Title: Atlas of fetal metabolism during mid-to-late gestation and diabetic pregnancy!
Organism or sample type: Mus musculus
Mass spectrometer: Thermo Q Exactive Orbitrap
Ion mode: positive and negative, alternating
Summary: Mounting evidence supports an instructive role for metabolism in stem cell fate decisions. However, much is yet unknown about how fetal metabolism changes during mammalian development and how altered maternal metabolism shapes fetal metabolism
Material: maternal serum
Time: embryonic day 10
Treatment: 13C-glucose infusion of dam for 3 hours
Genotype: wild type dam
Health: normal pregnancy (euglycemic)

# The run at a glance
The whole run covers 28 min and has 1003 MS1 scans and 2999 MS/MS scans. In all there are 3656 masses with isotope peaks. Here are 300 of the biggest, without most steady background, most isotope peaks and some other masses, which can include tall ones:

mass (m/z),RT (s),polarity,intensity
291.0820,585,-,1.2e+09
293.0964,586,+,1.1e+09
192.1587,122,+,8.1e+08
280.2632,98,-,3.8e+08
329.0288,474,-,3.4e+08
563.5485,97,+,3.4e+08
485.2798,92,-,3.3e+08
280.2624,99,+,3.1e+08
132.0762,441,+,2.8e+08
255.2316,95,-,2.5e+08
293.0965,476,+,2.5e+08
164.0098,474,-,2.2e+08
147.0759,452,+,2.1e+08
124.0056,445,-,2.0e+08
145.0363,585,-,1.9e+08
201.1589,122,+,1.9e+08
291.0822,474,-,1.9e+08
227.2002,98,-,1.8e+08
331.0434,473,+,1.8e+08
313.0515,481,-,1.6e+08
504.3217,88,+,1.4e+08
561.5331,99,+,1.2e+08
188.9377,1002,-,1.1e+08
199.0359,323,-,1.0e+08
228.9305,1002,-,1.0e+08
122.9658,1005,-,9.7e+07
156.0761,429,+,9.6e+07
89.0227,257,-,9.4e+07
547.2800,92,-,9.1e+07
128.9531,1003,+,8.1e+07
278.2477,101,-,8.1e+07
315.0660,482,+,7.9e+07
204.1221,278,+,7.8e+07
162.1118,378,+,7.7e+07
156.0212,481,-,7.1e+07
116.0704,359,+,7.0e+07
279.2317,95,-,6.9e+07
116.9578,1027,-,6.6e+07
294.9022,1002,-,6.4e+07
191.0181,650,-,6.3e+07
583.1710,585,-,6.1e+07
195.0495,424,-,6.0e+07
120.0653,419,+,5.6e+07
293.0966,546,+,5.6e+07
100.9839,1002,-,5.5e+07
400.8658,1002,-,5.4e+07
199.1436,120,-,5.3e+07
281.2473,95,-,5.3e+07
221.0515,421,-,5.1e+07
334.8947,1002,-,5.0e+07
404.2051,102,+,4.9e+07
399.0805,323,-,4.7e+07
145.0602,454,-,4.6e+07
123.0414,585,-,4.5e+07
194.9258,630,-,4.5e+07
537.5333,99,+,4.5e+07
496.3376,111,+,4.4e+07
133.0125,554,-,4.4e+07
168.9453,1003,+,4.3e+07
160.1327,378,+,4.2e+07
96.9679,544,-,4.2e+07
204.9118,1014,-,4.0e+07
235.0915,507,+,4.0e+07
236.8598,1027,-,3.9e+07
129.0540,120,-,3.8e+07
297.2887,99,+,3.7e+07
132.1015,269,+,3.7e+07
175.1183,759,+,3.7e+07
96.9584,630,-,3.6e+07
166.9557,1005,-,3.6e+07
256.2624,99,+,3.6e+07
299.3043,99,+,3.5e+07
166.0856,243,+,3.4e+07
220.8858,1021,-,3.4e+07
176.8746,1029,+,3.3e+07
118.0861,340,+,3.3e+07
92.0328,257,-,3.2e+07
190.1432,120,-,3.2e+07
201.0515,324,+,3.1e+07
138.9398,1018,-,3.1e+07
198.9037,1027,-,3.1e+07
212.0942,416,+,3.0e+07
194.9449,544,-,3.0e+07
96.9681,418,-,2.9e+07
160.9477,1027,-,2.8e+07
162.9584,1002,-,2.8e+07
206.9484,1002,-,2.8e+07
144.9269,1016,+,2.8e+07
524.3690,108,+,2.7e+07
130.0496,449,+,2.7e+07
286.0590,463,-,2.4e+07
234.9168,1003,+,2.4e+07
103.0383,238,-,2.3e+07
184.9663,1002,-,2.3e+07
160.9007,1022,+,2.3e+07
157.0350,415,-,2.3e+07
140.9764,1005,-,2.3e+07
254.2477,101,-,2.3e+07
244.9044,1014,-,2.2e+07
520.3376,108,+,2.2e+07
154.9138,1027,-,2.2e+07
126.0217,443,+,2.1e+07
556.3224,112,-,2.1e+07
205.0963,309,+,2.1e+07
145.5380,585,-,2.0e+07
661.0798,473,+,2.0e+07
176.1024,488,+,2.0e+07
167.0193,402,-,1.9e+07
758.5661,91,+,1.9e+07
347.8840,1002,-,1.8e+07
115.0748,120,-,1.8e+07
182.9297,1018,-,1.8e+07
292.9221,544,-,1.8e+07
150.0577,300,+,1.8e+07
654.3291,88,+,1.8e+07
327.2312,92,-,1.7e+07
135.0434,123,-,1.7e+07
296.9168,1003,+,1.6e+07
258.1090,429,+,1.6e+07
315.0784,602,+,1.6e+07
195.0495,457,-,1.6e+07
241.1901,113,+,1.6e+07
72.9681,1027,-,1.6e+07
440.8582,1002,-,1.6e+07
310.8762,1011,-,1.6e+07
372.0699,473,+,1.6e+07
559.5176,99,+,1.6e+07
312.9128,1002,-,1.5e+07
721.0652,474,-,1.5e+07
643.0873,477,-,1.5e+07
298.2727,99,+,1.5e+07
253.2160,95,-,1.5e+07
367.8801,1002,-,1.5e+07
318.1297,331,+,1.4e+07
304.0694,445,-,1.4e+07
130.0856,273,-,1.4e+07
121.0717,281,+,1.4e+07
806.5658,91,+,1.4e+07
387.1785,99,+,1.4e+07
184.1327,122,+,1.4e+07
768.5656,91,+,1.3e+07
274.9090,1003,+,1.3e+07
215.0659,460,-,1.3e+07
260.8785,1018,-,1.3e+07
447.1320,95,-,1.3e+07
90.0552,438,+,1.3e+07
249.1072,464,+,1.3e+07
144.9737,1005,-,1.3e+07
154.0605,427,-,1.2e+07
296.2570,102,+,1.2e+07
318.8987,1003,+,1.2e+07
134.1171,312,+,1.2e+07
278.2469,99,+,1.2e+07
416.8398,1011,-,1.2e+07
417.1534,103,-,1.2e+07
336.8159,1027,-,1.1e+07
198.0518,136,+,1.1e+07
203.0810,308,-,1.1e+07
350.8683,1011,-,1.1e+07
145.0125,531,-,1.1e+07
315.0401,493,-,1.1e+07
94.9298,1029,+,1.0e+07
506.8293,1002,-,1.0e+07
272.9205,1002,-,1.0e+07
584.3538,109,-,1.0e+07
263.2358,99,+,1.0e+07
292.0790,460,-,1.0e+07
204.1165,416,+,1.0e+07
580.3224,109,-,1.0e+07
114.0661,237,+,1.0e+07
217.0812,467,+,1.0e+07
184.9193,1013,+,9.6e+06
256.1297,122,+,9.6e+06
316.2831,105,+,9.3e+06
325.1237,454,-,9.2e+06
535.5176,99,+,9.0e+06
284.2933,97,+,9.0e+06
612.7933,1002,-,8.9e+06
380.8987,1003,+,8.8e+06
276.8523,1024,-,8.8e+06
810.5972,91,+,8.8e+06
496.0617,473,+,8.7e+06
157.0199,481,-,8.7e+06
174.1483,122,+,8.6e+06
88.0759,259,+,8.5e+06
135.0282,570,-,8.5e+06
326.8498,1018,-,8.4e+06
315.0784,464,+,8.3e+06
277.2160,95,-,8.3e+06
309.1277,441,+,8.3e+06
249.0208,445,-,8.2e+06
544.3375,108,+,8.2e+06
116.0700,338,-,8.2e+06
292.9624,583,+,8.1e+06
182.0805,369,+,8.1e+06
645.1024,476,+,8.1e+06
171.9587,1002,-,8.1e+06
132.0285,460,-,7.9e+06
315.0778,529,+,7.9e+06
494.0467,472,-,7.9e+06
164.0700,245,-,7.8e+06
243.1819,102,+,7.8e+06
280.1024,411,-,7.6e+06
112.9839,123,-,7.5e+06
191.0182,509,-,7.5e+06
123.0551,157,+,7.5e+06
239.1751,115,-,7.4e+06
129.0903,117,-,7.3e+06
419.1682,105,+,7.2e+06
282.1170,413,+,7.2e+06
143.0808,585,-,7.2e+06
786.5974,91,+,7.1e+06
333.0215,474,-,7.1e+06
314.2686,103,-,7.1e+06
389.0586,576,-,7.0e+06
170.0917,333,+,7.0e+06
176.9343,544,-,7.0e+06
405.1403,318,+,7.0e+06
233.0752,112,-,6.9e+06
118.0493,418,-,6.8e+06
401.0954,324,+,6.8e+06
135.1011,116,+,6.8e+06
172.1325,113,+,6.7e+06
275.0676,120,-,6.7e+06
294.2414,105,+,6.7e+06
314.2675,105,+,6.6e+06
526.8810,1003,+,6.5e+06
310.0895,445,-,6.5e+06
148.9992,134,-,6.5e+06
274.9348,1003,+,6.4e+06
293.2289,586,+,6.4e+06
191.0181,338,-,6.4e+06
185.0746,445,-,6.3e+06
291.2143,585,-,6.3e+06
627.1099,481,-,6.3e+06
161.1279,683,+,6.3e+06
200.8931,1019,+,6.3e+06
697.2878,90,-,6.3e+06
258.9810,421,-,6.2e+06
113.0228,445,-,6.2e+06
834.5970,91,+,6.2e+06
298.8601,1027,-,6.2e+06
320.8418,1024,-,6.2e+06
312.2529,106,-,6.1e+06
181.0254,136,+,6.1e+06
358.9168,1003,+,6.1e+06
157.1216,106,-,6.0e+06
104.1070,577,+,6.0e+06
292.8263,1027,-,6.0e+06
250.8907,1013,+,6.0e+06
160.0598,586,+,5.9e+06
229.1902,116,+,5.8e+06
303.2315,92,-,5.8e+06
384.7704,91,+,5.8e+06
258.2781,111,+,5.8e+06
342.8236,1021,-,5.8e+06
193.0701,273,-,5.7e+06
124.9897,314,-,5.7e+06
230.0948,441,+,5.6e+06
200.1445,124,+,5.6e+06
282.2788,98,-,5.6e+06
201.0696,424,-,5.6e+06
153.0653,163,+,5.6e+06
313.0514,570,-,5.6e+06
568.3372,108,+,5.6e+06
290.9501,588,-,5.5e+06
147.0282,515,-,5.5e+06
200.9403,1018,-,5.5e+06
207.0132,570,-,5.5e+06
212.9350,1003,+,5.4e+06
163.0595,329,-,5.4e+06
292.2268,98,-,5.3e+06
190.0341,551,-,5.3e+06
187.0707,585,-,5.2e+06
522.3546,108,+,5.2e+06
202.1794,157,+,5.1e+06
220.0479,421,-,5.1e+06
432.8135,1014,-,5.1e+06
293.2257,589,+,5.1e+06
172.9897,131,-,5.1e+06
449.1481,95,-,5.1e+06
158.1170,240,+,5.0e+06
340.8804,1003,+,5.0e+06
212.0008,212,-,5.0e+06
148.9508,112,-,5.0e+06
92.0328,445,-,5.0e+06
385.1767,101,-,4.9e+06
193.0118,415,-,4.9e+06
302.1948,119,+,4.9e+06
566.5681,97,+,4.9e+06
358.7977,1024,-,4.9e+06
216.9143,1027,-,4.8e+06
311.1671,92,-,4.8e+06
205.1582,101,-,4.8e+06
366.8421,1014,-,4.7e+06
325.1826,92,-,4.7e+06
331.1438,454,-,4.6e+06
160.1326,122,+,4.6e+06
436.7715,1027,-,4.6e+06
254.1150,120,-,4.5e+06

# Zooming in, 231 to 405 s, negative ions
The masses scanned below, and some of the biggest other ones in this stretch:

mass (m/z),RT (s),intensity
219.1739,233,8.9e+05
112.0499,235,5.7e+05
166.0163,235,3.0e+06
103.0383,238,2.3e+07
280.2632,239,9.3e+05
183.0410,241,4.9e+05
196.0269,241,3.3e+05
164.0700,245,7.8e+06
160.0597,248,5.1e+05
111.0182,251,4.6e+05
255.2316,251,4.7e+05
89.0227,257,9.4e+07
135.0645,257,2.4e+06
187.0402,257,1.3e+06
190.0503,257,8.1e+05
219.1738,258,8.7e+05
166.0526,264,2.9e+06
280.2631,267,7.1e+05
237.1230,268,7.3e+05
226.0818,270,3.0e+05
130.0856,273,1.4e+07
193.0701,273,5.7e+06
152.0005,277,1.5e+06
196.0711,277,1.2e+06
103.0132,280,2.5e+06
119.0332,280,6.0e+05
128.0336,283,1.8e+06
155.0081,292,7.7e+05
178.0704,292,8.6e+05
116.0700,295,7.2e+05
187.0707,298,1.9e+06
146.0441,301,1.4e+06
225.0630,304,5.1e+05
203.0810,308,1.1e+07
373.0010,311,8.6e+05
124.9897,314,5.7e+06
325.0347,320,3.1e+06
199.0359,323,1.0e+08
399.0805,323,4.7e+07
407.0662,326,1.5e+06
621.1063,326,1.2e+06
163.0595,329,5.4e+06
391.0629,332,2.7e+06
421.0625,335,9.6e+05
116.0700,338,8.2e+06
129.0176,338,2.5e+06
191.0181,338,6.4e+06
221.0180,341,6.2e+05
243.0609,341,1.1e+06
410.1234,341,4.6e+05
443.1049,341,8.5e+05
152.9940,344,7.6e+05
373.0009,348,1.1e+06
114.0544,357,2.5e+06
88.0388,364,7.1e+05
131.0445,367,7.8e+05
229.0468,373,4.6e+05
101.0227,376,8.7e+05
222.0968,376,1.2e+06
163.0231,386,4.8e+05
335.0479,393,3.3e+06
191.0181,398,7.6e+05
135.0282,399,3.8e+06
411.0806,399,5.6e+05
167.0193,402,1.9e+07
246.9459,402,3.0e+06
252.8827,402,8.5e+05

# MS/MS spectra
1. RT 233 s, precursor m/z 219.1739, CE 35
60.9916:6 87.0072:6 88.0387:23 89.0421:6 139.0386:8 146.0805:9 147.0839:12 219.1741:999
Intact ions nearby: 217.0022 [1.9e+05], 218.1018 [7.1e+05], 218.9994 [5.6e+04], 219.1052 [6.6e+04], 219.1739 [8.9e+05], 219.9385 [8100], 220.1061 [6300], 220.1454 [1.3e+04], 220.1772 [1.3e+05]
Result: Ion formula probably C15H23O-. This scan alone may not settle the call.

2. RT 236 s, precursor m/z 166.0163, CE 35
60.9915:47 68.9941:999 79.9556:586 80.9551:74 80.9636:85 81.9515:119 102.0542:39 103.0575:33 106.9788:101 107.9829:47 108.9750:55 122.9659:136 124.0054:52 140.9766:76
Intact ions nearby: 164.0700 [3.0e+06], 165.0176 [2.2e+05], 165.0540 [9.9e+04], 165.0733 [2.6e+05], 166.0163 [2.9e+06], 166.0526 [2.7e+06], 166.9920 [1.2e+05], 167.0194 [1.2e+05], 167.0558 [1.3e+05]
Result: Likely inorganic or metal-containing ion. The spectrum may be mixed.

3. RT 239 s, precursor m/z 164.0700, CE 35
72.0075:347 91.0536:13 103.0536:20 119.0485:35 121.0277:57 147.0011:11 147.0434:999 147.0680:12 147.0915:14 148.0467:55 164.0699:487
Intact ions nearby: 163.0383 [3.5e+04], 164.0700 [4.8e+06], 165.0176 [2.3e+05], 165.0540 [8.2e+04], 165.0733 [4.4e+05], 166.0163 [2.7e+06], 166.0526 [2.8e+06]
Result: The ion is C9H10NO2-. This scan alone may not settle the call.

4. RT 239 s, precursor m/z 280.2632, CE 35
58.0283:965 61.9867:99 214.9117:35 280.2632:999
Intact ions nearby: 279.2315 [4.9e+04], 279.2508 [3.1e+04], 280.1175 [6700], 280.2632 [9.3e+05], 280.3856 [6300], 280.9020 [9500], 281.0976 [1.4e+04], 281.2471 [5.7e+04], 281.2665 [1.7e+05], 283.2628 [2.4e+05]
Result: Ion formula probably C18H34NO-.

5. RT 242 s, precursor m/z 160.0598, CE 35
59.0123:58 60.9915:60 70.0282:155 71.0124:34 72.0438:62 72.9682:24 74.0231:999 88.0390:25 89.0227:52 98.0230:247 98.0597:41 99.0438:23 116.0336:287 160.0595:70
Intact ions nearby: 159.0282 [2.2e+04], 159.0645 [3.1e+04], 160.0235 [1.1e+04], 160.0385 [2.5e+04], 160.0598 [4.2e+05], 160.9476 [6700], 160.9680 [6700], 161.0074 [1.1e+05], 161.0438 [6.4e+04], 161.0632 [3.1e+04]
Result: The ion is C6H10NO4-. Some main peaks are unassigned, so the spectrum may be mixed.

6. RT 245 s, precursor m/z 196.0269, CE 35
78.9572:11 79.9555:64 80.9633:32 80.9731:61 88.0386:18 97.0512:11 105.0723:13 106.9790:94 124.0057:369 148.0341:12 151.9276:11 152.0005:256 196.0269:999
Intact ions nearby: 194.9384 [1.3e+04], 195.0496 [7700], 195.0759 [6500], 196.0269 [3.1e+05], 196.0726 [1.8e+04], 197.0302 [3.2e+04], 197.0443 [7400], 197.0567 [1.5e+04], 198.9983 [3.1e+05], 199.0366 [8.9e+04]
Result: C5H10NO5S-; most likely C5H11NO5S as [M-H]-. No structure assigned.

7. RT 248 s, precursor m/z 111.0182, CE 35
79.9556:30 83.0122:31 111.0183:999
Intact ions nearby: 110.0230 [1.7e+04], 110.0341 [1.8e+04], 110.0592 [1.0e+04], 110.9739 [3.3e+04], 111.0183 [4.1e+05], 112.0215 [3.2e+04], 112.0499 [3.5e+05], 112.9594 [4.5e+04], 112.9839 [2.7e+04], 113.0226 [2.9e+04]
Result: Likely inorganic or metal-containing ion. This scan alone may not settle the call.

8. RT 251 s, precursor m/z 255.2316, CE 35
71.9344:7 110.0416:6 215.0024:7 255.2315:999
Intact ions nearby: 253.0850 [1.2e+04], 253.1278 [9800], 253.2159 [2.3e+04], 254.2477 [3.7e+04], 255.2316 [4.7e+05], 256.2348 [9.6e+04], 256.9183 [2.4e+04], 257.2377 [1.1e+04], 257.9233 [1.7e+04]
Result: Ion formula probably C16H31O2-.

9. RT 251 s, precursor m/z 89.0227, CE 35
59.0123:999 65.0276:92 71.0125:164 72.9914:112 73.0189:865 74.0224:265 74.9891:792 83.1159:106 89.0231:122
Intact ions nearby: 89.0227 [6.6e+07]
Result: Mass differences fit H2O to 71.0125, CH2O to 59.0123. No formula scored well. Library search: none.

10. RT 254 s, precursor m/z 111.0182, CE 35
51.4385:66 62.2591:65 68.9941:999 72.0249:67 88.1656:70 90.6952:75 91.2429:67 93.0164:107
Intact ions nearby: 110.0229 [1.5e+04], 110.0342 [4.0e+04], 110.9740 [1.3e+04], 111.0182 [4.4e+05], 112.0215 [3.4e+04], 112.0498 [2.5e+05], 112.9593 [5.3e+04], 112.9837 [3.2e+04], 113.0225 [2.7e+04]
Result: Likely inorganic or metal-containing ion. This scan alone may not settle the call.

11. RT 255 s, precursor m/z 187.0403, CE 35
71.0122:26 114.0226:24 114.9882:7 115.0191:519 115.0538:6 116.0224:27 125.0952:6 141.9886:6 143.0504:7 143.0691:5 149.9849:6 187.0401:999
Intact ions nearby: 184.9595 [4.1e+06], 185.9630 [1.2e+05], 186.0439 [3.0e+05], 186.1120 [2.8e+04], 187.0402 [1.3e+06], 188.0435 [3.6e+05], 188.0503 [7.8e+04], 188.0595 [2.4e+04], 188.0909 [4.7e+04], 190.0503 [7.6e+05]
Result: Formula candidates: C11H7O3- 0.38. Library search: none.

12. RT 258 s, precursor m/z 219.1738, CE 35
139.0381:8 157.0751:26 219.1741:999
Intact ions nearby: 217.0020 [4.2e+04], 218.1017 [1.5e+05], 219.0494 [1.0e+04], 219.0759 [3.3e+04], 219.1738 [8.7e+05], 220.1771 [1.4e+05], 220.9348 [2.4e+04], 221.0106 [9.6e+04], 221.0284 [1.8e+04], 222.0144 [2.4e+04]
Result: Ion formula probably C15H23O-. This scan alone may not settle the call.

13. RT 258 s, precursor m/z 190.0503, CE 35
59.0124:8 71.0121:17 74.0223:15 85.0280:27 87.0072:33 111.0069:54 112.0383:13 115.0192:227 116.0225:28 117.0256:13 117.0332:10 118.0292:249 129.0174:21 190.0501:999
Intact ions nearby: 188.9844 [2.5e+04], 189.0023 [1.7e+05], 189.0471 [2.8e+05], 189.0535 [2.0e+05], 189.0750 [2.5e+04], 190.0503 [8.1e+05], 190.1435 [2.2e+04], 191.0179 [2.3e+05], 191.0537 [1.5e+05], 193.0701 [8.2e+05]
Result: C10H8NO3-; most likely C10H9NO3 as [M-H]-. No structure assigned.
Peak formulas, by exact mass: 190.0501 precursor | 118.0292 C7H4NO-

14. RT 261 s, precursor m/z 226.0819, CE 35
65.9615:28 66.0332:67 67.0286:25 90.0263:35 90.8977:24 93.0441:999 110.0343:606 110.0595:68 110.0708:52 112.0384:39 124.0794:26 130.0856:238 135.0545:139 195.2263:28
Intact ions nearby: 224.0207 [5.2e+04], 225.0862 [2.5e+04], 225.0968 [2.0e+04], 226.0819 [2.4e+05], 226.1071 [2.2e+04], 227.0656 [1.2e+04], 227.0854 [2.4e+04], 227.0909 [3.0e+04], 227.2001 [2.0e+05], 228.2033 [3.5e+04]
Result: Likely Deoxycytidine, N=c1ccn(C2CC(O)C(CO)O2)c(O)n1 (C9H13N3O4, [M-H]-).

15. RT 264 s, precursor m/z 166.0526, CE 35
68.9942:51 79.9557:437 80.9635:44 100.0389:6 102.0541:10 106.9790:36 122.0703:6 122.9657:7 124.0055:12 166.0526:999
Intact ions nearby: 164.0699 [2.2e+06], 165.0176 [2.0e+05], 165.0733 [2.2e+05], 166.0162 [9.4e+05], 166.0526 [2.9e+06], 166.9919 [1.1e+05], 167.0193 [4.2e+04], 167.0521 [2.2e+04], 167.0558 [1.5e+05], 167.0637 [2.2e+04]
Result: Likely inorganic or metal-containing ion. This scan alone may not settle the call.

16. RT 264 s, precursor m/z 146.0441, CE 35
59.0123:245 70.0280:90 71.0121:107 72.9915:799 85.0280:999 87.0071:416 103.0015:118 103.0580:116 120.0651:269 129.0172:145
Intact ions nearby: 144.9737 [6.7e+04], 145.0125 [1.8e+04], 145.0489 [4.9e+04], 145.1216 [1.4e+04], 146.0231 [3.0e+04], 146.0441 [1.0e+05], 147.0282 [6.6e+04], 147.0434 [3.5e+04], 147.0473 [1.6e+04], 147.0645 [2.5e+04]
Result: Mass differences fit NH3 to 129.0172, C2H5NO2 to 71.0121. No formula scored well. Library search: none.

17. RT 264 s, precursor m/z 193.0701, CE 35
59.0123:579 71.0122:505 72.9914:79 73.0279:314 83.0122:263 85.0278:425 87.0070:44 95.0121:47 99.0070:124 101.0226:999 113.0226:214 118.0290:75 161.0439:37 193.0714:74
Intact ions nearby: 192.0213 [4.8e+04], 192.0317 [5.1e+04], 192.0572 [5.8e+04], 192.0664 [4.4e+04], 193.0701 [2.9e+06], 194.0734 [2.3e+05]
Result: Ion formula probably C7H13O6-. The call may need more than this one scan. Some main peaks are unassigned, so the spectrum may be mixed.

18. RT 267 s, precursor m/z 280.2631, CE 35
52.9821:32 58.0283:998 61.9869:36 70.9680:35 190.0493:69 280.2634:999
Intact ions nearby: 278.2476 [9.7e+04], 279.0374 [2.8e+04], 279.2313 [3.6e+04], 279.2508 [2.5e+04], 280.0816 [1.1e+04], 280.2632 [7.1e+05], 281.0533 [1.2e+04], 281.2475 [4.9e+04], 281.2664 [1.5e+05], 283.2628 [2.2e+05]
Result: Ion formula probably C18H34NO-.

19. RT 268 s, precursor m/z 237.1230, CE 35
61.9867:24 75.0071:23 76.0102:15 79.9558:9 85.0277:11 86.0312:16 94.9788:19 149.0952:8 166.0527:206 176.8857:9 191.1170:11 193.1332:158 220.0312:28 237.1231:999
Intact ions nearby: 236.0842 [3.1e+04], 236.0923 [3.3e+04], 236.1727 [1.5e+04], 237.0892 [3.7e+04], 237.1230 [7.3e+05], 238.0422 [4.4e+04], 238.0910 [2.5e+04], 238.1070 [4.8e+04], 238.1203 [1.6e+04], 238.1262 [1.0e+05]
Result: Ion formula probably C12H17N2O3-. This scan alone may not settle the call.

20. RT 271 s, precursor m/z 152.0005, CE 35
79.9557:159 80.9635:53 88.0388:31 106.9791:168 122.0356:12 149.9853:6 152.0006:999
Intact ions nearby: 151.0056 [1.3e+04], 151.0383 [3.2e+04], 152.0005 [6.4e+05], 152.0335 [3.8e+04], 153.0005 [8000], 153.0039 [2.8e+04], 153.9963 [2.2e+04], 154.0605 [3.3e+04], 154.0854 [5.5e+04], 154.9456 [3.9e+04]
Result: Mass differences fit CH3NO to 106.9791. No formula scored well. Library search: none.

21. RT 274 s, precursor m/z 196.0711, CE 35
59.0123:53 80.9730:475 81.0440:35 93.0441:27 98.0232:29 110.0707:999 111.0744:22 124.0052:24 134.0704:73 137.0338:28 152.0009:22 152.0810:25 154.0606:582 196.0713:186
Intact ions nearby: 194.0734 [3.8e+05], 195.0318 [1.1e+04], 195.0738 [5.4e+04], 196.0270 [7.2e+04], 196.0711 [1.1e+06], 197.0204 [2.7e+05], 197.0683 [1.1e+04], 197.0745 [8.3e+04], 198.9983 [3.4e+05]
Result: Tentatively N-Acetylhistidine, CC(=O)NC(Cc1cnc[nH]1)C(=O)O (C8H11N3O3, [M-H]-).

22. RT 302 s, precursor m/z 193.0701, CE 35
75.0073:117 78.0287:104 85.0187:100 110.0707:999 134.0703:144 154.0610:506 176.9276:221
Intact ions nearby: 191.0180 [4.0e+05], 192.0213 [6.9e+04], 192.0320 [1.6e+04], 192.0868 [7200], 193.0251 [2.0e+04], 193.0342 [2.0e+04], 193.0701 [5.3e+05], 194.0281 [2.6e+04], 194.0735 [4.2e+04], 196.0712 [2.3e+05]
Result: The ion is C7H13O6-. This scan alone may not settle the call. Some main peaks are unassigned, so the spectrum may be mixed.

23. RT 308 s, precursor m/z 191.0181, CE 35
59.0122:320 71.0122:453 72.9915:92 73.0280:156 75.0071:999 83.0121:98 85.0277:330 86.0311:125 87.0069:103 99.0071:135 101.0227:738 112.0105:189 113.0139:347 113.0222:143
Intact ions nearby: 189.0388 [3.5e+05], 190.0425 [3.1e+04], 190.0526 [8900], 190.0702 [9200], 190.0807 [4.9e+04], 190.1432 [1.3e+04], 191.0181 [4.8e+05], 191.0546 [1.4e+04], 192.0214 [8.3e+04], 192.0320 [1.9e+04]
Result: Ion formula probably C6H7O7-. This scan alone may not settle the call. Some main peaks are unassigned, so the spectrum may be mixed.

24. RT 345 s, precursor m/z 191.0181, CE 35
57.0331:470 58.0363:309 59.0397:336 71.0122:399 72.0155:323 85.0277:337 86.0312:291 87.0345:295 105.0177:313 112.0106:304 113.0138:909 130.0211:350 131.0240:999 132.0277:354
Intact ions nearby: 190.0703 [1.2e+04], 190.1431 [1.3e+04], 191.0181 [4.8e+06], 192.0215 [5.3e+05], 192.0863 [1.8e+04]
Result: Ion formula probably C6H7O7-. This scan alone may not settle the call. Some main peaks are unassigned, so the spectrum may be mixed.

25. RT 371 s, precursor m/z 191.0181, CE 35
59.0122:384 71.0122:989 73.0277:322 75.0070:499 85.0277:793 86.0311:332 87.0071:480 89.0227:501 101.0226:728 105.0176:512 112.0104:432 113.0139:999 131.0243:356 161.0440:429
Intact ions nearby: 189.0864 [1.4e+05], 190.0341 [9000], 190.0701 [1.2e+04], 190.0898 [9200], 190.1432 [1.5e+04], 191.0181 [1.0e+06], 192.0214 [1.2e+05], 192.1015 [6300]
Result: Ion formula probably C6H7O7-. This scan alone may not settle the call. Some main peaks are unassigned, so the spectrum may be mixed.

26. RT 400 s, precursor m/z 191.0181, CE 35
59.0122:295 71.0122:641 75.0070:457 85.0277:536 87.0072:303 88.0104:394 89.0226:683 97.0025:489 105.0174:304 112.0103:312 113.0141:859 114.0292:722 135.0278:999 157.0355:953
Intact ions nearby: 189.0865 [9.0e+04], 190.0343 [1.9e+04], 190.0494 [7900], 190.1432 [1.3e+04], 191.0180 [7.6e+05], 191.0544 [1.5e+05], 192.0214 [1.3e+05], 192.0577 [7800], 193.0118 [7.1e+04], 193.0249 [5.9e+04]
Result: The ion is C6H7O7-. This scan alone may not settle the call. Some main peaks are unassigned, so the spectrum may be mixed.

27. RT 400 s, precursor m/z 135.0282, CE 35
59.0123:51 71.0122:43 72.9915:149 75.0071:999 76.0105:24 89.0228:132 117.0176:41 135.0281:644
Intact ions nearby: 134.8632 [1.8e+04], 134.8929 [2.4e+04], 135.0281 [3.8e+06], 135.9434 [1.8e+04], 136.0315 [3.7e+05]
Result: Mass differences fit CH2O2 to 89.0228, C2H4O2 to 75.0071. No formula scored well. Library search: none.

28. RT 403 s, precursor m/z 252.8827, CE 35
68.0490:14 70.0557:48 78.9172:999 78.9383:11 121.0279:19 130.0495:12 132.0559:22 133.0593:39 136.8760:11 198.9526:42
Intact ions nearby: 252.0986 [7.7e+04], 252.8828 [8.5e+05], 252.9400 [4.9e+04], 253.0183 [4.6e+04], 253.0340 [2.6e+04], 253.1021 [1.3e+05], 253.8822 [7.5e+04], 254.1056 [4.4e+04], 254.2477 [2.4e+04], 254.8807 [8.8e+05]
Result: Likely inorganic or metal-containing ion.

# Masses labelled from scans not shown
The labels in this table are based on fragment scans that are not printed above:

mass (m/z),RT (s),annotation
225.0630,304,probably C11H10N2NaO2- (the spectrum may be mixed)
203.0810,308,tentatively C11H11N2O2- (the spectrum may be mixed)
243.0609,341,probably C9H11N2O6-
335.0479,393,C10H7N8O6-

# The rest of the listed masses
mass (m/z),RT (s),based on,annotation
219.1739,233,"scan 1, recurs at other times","tentatively C15H23O- (perhaps background, or a peak's tail)"
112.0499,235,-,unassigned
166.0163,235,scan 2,probably an inorganic or metal-containing ion
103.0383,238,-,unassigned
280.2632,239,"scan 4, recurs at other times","tentatively C18H34NO- (perhaps background, or a peak's tail)"
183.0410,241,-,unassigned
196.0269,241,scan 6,probably C5H11NO5S [M-H]-
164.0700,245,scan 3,probably C9H10NO2-
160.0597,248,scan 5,probably C6H10NO4- (the spectrum may be mixed)
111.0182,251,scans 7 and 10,probably an inorganic or metal-containing ion
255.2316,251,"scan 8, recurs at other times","tentatively C16H31O2- (perhaps background, or a peak's tail)"
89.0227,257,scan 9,unassigned
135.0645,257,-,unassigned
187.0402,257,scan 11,unassigned
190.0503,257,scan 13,probably C10H9NO3 [M-H]-
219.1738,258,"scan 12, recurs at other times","tentatively C15H23O- (perhaps background, or a peak's tail)"
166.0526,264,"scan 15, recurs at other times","probably an inorganic or metal-containing ion (perhaps background, or a peak's tail)"
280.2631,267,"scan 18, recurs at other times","tentatively C18H34NO- (perhaps background, or a peak's tail)"
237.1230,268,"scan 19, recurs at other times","tentatively C12H17N2O3- (perhaps background, or a peak's tail)"
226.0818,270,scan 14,"likely Deoxycytidine, C9H13N3O4 [M-H]-"
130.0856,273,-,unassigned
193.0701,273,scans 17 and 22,tentatively C7H13O6- (the spectrum may be mixed)
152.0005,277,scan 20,unassigned
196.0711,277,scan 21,"tentatively N-Acetylhistidine, C8H11N3O3 [M-H]-"
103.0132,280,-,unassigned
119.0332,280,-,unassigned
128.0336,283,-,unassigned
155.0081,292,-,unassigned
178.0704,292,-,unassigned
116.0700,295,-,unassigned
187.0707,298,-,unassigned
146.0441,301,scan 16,unassigned
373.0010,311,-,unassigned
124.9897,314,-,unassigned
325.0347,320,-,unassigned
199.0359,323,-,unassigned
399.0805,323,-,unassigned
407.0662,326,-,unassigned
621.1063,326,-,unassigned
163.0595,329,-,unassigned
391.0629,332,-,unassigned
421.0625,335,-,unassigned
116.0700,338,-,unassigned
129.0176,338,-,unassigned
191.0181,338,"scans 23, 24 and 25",tentatively C6H7O7- (the spectrum may be mixed)
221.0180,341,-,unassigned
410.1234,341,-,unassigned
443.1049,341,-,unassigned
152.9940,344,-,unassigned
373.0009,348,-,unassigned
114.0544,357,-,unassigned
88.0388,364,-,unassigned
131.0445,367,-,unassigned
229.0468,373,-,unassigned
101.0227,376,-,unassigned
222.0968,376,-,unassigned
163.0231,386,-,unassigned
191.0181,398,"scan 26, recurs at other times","probably C6H7O7- (the spectrum may be mixed) (perhaps background, or a peak's tail)"
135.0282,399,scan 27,unassigned
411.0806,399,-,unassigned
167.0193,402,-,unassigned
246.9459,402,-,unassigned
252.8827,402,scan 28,probably an inorganic or metal-containing ion